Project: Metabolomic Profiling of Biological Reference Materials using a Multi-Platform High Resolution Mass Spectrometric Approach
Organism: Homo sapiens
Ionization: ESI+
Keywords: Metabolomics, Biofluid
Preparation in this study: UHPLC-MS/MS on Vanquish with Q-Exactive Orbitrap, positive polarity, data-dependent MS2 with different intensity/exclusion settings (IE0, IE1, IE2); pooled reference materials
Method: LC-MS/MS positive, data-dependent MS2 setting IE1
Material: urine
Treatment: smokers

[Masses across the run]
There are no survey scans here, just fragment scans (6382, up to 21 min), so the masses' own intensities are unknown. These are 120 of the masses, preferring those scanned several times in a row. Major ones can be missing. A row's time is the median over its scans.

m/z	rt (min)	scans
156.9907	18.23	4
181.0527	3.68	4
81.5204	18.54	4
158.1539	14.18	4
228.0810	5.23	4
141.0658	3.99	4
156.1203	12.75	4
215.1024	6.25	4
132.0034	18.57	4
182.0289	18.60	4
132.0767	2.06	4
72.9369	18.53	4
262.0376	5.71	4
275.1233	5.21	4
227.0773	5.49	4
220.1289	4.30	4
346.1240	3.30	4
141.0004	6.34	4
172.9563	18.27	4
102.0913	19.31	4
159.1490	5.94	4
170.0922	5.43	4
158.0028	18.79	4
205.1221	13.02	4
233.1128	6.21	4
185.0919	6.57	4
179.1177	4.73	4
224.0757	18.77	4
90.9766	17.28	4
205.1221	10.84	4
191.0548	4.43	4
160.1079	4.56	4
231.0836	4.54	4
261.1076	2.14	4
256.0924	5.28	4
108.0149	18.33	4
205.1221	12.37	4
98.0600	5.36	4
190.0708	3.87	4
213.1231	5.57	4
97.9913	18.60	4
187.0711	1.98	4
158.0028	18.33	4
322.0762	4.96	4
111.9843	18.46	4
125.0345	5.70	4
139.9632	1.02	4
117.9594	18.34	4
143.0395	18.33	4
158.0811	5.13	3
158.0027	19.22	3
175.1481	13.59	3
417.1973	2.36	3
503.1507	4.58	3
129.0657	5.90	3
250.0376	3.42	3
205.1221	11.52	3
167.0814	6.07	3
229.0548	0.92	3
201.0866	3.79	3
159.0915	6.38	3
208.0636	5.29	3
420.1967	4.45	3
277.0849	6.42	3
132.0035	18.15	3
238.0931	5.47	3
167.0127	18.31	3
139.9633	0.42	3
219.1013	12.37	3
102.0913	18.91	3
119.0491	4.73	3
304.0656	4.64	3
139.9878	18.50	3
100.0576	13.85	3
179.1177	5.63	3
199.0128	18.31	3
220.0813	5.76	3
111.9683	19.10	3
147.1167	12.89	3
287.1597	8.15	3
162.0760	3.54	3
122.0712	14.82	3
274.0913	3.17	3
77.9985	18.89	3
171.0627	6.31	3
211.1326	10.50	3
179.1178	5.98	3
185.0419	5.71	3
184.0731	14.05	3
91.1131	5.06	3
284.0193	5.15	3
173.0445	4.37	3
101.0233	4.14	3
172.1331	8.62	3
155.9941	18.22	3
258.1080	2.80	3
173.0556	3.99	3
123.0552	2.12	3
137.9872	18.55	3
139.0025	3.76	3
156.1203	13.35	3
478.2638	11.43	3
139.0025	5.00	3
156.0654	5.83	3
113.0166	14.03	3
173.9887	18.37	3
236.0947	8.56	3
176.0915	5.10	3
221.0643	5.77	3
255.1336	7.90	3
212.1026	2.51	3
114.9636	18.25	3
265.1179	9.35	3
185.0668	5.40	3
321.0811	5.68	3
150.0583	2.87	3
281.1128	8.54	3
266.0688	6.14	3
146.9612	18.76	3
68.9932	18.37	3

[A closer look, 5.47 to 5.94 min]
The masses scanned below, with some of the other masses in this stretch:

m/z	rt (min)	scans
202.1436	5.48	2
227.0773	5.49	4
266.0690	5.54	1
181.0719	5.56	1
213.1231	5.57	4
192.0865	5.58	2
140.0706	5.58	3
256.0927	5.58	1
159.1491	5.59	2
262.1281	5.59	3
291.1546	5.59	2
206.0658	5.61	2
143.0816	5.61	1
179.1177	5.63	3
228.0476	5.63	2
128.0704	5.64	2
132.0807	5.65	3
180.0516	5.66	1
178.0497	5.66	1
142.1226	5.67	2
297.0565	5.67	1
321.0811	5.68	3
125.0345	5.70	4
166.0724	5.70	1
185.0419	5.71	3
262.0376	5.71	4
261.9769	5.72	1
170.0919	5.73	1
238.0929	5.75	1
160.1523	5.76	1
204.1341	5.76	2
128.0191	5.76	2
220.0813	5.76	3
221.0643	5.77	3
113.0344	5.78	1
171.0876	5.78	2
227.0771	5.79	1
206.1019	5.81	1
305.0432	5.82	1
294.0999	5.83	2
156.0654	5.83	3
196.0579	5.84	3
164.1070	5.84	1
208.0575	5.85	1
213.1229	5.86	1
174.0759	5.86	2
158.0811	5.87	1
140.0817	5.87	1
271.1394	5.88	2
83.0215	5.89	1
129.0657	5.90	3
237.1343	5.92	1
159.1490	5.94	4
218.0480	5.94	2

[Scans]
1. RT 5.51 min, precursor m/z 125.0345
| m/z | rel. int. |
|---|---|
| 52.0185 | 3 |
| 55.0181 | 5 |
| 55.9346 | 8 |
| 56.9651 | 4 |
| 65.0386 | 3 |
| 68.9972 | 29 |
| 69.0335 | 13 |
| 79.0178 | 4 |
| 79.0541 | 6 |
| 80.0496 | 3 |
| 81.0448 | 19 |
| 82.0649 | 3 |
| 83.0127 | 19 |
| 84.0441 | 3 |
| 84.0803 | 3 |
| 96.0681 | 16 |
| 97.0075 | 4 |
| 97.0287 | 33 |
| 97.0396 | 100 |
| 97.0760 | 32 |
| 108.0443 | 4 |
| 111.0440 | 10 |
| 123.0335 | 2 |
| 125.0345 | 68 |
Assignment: [M+H]+ of C5H4N2O2; best candidate, uncertain: Pyrazinoic acid, O=C(O)c1cnccn1. Class: Diazines.
Annotated peaks: 55.0181 C3H3O+; 68.9972 C3HO2+; 69.0335 C4H5O+; 81.0448 C4H5N2+; 83.0127 C4H3O2+; 97.0396 C4H5N2O+; 125.0345 precursor
Candidates for C5H4N2O2 [M+H]+, with the chance of each: 0.69 Pyrazinoic acid, O=C(O)c1cnccn1; 0.07 7-hydroxy-1,4-diazepin-5-one, O=c1cc(O)nccn1; 0.04 1,6-dihydrofuro[3,4-d]imidazol-4-one, O=C1OCc2[nH]cnc21; 0.20 other

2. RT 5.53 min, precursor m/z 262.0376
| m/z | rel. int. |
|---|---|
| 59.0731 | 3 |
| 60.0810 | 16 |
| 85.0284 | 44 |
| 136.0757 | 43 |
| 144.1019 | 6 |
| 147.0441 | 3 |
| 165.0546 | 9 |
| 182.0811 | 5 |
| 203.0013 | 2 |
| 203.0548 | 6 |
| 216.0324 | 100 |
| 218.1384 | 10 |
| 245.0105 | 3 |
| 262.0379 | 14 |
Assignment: [M+H]+ of C9H11NO6S, probably tyrosine O-sulfate, NC(Cc1ccc(OS(=O)(=O)O)cc1)C(=O)O.
Annotated peaks: 85.0284 C4H5O2+; 136.0757 C8H10NO+ tyrosine immonium; 165.0546 C9H9O3+; 182.0811 C9H12NO3+ from *Oc1ccc(CC(N)C(=O)O)cc1; 203.0548 C8H11O6+; 216.0324 C8H10NO4S+; 262.0379 precursor
Candidates for C9H11NO6S [M+H]+, with the chance of each: 0.74 tyrosine O-sulfate, NC(Cc1ccc(OS(=O)(=O)O)cc1)C(=O)O; 0.04 N-sulfotyrosine, O=C(O)C(Cc1ccc(O)cc1)NS(=O)(=O)O; 0.22 other

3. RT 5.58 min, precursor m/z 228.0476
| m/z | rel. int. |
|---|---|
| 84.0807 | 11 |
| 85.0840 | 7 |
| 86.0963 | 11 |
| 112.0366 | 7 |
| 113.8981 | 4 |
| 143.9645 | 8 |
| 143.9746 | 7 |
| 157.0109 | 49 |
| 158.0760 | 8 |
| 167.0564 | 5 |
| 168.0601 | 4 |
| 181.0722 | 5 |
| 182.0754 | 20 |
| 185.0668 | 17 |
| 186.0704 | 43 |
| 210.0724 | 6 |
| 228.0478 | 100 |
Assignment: The ion is C7H11NNaO6+. This ion alone may not settle the call.

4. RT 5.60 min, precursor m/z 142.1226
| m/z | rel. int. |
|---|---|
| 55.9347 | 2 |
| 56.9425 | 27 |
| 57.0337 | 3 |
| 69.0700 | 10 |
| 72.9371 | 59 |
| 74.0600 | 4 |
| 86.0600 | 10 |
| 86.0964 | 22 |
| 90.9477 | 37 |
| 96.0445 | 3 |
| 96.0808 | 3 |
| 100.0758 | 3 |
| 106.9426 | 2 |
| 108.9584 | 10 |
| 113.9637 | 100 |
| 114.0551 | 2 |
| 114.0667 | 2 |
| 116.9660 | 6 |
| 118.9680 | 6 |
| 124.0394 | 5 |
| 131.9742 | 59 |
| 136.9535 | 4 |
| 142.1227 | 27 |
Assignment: Reads as inorganic or metal-containing ion.

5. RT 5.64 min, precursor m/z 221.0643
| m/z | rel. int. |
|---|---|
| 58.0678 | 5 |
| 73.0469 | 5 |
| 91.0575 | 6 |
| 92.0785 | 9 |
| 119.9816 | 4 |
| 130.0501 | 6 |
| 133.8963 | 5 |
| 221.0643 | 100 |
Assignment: The ion is C7H10N4NaO3+. This ion alone may not settle the call.

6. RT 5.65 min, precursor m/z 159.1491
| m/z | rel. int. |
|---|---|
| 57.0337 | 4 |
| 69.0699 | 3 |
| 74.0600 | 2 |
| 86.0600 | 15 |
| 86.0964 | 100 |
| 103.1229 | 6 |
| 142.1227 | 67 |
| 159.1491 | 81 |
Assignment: C3:0 Cadaverine, C8H18N2O, [M+H]+, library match (level 2). SMILES C(=O)(CC)NCCCCCN.
Annotated peaks: 57.0337 C3H5O+; 69.0699 C5H9+; 74.0600 C3H8NO+; 86.0600 C4H8NO+ from *CNC(=O)CC; 86.0964 C5H12N+ from *CCCCCN; 103.1229 C5H15N2+ from *NCCCCCN; 142.1227 C8H16NO+; 159.1491 precursor

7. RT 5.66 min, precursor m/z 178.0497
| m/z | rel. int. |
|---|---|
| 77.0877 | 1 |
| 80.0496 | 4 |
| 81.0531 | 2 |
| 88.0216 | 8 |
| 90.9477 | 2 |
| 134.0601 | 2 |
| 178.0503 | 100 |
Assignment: Neutral losses: CO2 to 134.0601. Fragments with one fitting formula: 80.0496 C5H6N+.

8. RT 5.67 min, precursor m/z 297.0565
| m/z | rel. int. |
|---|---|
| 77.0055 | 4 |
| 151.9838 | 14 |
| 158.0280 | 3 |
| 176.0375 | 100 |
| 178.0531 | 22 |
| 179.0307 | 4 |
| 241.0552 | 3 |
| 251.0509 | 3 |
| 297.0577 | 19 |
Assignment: C9H17N2O5S2+; most likely C9H16N2O5S2 as [M+H]+. No structure assigned.
Annotated peaks: 77.0055 C2H5OS+; 151.9838 C3H6NO2S2+; 176.0375 C6H10NO3S+; 178.0531 C6H12NO3S+; 179.0307 C5H11N2OS2+; 297.0577 precursor
Candidates for C9H16N2O5S2 [M+H]+, with the chance of each: 0.11 CCC(=O)NC(CSSCC(N)C(=O)O)C(=O)O (in silico); 0.09 CC(=O)COC(=O)C(N)CSSCC(N)C(=O)O; 0.80 other

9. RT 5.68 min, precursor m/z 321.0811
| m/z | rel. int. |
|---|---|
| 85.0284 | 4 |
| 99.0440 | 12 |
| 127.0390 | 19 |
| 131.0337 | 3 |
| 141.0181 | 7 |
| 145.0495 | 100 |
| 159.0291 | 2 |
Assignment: C12H17O10+; most likely C12H16O10 as [M+H]+. No structure assigned.
Annotated peaks: 99.0440 C5H7O2+; 127.0390 C6H7O3+; 141.0181 C6H5O4+; 145.0495 C6H9O4+

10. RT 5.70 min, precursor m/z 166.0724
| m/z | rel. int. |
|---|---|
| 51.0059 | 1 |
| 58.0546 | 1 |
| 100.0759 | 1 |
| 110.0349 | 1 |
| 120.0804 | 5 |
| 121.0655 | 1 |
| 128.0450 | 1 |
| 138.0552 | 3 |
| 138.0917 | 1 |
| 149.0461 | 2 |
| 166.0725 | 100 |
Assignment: Tentative composition C6H8N5O+.

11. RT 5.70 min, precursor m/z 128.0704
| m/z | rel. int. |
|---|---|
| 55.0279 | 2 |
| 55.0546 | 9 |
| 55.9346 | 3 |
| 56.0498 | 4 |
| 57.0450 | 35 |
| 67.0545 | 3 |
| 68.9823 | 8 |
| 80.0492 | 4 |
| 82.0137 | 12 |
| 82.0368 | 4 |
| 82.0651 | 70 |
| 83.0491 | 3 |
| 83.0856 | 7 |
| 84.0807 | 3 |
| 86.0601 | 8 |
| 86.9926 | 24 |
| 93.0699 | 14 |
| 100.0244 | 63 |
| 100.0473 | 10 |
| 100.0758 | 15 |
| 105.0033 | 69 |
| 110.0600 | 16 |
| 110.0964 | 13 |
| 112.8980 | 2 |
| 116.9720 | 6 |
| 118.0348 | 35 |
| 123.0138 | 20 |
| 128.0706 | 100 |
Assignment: Tentative composition C6H10NO2+.

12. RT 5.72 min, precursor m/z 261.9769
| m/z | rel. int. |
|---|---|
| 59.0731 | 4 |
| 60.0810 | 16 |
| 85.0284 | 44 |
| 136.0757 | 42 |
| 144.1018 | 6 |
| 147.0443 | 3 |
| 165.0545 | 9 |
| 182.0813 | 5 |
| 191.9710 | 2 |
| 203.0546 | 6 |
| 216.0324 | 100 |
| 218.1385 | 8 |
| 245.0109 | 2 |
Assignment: Fragments with one fitting formula: 60.0810 C3H10N+.

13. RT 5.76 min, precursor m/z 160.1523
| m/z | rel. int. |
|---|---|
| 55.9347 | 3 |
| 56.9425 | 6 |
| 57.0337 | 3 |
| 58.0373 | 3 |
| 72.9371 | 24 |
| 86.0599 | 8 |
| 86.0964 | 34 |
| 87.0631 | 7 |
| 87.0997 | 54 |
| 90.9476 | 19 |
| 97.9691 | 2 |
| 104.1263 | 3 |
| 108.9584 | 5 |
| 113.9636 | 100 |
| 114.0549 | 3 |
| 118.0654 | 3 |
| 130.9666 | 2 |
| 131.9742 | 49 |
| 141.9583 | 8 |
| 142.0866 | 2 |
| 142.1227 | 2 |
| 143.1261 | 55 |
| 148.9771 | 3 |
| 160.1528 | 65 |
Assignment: The ion is C8H19N2O+. The selected precursor is its M+1 isotope peak.

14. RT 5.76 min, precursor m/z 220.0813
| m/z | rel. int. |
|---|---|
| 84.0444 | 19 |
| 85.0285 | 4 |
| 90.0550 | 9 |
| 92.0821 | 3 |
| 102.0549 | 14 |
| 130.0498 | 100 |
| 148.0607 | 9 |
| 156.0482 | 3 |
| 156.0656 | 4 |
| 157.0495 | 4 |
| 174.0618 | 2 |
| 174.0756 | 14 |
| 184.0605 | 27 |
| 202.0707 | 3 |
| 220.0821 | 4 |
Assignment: The ion is C8H14NO6+.
Annotated peaks: 84.0444 C4H6NO+; 85.0285 C4H5O2+; 90.0550 C3H8NO2+; 102.0549 C4H8NO2+; 130.0498 C5H8NO3+; 148.0607 C5H10NO4+; 157.0495 C7H9O4+; 174.0756 C7H12NO4+; 184.0605 C8H10NO4+; 220.0821 precursor

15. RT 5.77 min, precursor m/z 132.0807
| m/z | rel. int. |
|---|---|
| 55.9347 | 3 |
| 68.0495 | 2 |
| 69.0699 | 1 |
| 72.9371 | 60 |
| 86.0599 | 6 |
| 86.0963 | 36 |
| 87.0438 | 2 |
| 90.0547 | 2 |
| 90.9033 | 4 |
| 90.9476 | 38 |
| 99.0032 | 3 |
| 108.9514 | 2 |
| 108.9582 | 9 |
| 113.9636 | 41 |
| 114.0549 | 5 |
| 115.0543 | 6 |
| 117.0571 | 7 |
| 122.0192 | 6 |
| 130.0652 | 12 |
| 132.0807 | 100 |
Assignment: Tentative composition C9H10N+. May be an in-source fragment. Some main peaks are unassigned, so the spectrum may be mixed.

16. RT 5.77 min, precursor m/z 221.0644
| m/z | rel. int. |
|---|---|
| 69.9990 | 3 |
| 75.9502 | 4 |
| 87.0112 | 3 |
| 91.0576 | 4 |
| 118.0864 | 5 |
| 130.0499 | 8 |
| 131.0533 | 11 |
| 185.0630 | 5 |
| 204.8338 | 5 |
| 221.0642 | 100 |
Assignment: The ion is C7H10N4NaO3+. This ion alone may not settle the call.

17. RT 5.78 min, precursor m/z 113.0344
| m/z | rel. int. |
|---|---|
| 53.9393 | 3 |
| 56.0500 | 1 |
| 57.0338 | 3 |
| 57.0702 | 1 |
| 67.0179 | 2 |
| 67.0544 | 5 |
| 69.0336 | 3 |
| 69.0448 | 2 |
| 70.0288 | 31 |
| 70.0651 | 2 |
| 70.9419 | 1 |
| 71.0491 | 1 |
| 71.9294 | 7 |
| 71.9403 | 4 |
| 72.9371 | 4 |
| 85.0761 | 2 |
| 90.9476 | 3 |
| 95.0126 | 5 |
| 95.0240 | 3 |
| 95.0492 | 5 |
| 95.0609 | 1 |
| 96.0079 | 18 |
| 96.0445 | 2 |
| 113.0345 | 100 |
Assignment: [M+H]+ of C4H4N2O2, probably Uracil, O=c1cc[nH]c(=O)[nH]1.
Annotated peaks: 57.0338 C3H5O+; 69.0448 C3H5N2+; 70.0288 C3H4NO+; 95.0240 C4H3N2O+; 96.0079 C4H2NO2+; 113.0345 precursor
Candidates for C4H4N2O2 [M+H]+, with the chance of each: 0.77 Uracil, O=c1cc[nH]c(=O)[nH]1; 0.23 other

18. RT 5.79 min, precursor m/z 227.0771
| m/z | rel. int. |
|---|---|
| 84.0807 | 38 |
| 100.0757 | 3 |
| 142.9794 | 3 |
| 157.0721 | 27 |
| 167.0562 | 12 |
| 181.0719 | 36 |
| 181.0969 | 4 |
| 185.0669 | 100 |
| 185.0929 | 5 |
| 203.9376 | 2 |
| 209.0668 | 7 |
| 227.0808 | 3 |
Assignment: [M+H]+ of C8H10N4O4, probably 5-Acetylamino-6-formylamino-3-methyluracil, CC(=O)Nc1c(NC=O)[nH]c(=O)n(C)c1=O.
Annotated peaks: 84.0807 C5H10N+; 157.0721 C5H9N4O2+; 167.0562 C6H7N4O2+; 181.0719 C7H9N4O2+; 185.0669 C6H9N4O3+; 209.0668 C8H9N4O3+
Candidates for C8H10N4O4 [M+H]+, with the chance of each: 0.78 5-Acetylamino-6-formylamino-3-methyluracil, CC(=O)Nc1c(NC=O)[nH]c(=O)n(C)c1=O; 0.22 other

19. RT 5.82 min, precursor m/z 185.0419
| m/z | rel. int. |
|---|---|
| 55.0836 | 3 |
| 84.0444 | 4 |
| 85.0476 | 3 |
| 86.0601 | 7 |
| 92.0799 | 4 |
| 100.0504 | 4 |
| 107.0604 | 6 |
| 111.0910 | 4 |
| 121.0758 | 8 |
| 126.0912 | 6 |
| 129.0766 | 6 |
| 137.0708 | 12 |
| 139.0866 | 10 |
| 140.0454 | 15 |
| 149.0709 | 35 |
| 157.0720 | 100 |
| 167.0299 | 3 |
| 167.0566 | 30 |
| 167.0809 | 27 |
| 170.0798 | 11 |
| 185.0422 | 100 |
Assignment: Tentative composition C6H10NaO5+. This ion alone may not settle the call.

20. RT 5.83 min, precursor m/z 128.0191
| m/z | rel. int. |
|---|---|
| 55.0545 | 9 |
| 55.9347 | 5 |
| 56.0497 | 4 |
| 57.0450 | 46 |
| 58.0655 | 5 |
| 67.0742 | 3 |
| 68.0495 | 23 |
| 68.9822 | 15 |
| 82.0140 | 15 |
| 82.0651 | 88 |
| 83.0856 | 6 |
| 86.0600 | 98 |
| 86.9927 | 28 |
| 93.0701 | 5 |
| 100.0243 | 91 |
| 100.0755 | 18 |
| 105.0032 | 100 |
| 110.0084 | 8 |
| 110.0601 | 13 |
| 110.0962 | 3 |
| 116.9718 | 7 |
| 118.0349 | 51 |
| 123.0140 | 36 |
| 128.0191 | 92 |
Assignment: Likely magnesium adduct ion: MgC3H6NO3+.

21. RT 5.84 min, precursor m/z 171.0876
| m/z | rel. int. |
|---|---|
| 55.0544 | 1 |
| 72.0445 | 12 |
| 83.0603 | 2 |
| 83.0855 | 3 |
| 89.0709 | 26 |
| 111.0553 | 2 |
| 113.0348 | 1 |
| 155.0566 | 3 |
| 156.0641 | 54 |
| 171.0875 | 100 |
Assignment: The ion is C6H11N4O2+.
Annotated peaks: 72.0445 C3H6NO+; 89.0709 C3H9N2O+; 155.0566 C5H7N4O2+; 156.0641 C5H8N4O2+•; 171.0875 precursor

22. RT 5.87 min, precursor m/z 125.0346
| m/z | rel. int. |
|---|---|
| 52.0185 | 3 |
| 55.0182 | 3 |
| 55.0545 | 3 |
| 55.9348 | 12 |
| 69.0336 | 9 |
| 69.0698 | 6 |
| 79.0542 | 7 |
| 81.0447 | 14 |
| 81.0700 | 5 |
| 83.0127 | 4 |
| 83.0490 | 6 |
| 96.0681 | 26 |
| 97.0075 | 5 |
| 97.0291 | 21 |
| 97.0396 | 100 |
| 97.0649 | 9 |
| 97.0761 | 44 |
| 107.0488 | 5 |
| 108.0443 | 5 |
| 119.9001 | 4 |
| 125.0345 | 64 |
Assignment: [M+H]+ of C5H4N2O2; best candidate, uncertain: Pyrazinoic acid, O=C(O)c1cnccn1. Class: Diazines.
Annotated peaks: 69.0336 C4H5O+; 81.0447 C4H5N2+; 83.0127 C4H3O2+; 97.0396 C4H5N2O+; 125.0345 precursor
Candidates for C5H4N2O2 [M+H]+, with the chance of each: 0.69 Pyrazinoic acid, O=C(O)c1cnccn1; 0.07 7-hydroxy-1,4-diazepin-5-one, O=c1cc(O)nccn1; 0.04 1,6-dihydrofuro[3,4-d]imidazol-4-one, O=C1OCc2[nH]cnc21; 0.20 other

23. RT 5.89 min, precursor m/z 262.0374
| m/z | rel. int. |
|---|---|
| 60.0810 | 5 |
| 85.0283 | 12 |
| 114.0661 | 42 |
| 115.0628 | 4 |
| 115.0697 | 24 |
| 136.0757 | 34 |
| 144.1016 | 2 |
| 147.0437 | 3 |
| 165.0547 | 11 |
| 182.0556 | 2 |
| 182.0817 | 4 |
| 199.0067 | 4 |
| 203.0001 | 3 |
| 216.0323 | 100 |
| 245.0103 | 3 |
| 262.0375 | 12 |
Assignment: [M+H]+ of C9H11NO6S, probably tyrosine O-sulfate, NC(Cc1ccc(OS(=O)(=O)O)cc1)C(=O)O.
Annotated peaks: 85.0283 C4H5O2+; 136.0757 C8H10NO+ tyrosine immonium; 165.0547 C9H9O3+; 216.0323 C8H10NO4S+; 262.0375 precursor
Candidates for C9H11NO6S [M+H]+, with the chance of each: 0.73 tyrosine O-sulfate, NC(Cc1ccc(OS(=O)(=O)O)cc1)C(=O)O; 0.04 N-sulfotyrosine, O=C(O)C(Cc1ccc(O)cc1)NS(=O)(=O)O; 0.23 other

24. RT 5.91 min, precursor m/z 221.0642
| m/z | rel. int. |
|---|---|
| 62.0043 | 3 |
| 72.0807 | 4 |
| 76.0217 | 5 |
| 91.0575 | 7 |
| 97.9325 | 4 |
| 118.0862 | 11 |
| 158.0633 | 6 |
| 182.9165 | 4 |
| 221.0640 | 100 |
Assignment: The ion is C7H10N4NaO3+. This ion alone may not settle the call.

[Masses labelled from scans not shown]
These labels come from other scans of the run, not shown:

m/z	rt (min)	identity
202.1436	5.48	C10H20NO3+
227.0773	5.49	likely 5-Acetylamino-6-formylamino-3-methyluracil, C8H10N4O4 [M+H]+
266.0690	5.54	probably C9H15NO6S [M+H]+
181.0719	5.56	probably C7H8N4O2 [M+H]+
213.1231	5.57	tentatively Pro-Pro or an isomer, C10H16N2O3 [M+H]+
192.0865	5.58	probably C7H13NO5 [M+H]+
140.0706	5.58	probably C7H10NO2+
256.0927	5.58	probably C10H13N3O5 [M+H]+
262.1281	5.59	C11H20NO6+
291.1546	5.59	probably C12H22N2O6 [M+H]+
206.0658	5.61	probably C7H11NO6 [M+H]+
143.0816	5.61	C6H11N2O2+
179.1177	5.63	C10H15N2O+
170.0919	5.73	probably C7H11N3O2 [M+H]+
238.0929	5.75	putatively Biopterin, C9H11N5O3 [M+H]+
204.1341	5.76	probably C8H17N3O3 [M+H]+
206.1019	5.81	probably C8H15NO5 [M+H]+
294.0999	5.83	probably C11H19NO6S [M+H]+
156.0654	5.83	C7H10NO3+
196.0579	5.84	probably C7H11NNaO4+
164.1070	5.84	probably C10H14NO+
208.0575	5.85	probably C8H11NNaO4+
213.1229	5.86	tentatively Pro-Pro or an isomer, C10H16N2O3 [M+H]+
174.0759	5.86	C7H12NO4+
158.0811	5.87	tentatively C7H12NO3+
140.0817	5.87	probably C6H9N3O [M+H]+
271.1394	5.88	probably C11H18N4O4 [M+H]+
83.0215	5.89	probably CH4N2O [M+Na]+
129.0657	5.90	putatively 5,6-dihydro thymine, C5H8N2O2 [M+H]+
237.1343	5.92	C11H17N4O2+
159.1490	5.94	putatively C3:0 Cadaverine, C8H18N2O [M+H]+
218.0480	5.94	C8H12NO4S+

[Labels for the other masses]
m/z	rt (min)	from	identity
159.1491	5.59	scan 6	putatively C3:0 Cadaverine, C8H18N2O [M+H]+
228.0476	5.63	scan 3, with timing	probably [M+Na]+ of the molecule that gives 206.0658 (C7H11NO6)
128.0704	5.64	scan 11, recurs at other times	tentatively C6H10NO2+ (perhaps background, or a peak's tail)
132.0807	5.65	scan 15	tentatively C9H10N+ (the spectrum may be mixed)
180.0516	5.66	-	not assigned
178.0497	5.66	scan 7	not assigned
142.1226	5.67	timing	probably [M+H-NH3]+ of the molecule that gives 159.1491 (putatively C3:0 Cadaverine)
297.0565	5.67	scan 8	probably C9H16N2O5S2 [M+H]+
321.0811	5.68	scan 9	probably C12H16O10 [M+H]+
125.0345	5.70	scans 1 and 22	tentatively Pyrazinoic acid, C5H4N2O2 [M+H]+
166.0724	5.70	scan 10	tentatively C6H8N5O+
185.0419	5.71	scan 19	tentatively C6H10NaO5+
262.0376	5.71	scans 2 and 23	likely tyrosine O-sulfate, C9H11NO6S [M+H]+
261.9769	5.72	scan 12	not assigned
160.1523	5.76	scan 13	perhaps an isotope peak of C8H19N2O+
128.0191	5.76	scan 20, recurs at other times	probably a magnesium adduct ion (perhaps background, or a peak's tail)
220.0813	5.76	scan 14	C8H14NO6+
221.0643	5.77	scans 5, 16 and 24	probably C7H10N4NaO3+
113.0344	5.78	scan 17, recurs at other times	likely Uracil, C4H4N2O2 [M+H]+ (perhaps background, or a peak's tail)
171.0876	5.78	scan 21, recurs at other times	C6H11N4O2+ (perhaps background, or a peak's tail)
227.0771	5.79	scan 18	likely 5-Acetylamino-6-formylamino-3-methyluracil, C8H10N4O4 [M+H]+
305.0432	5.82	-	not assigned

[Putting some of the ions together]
- At 5.59 min, 2 masses probably come from one molecule, putatively C3:0 Cadaverine (C8H18N2O): 159.1491 [M+H]+ and 142.1226 [M+H-NH3]+.
- At 5.61 min, 2 masses probably come from one molecule, C7H11NO6: 206.0658 [M+H]+ and 228.0476 [M+Na]+.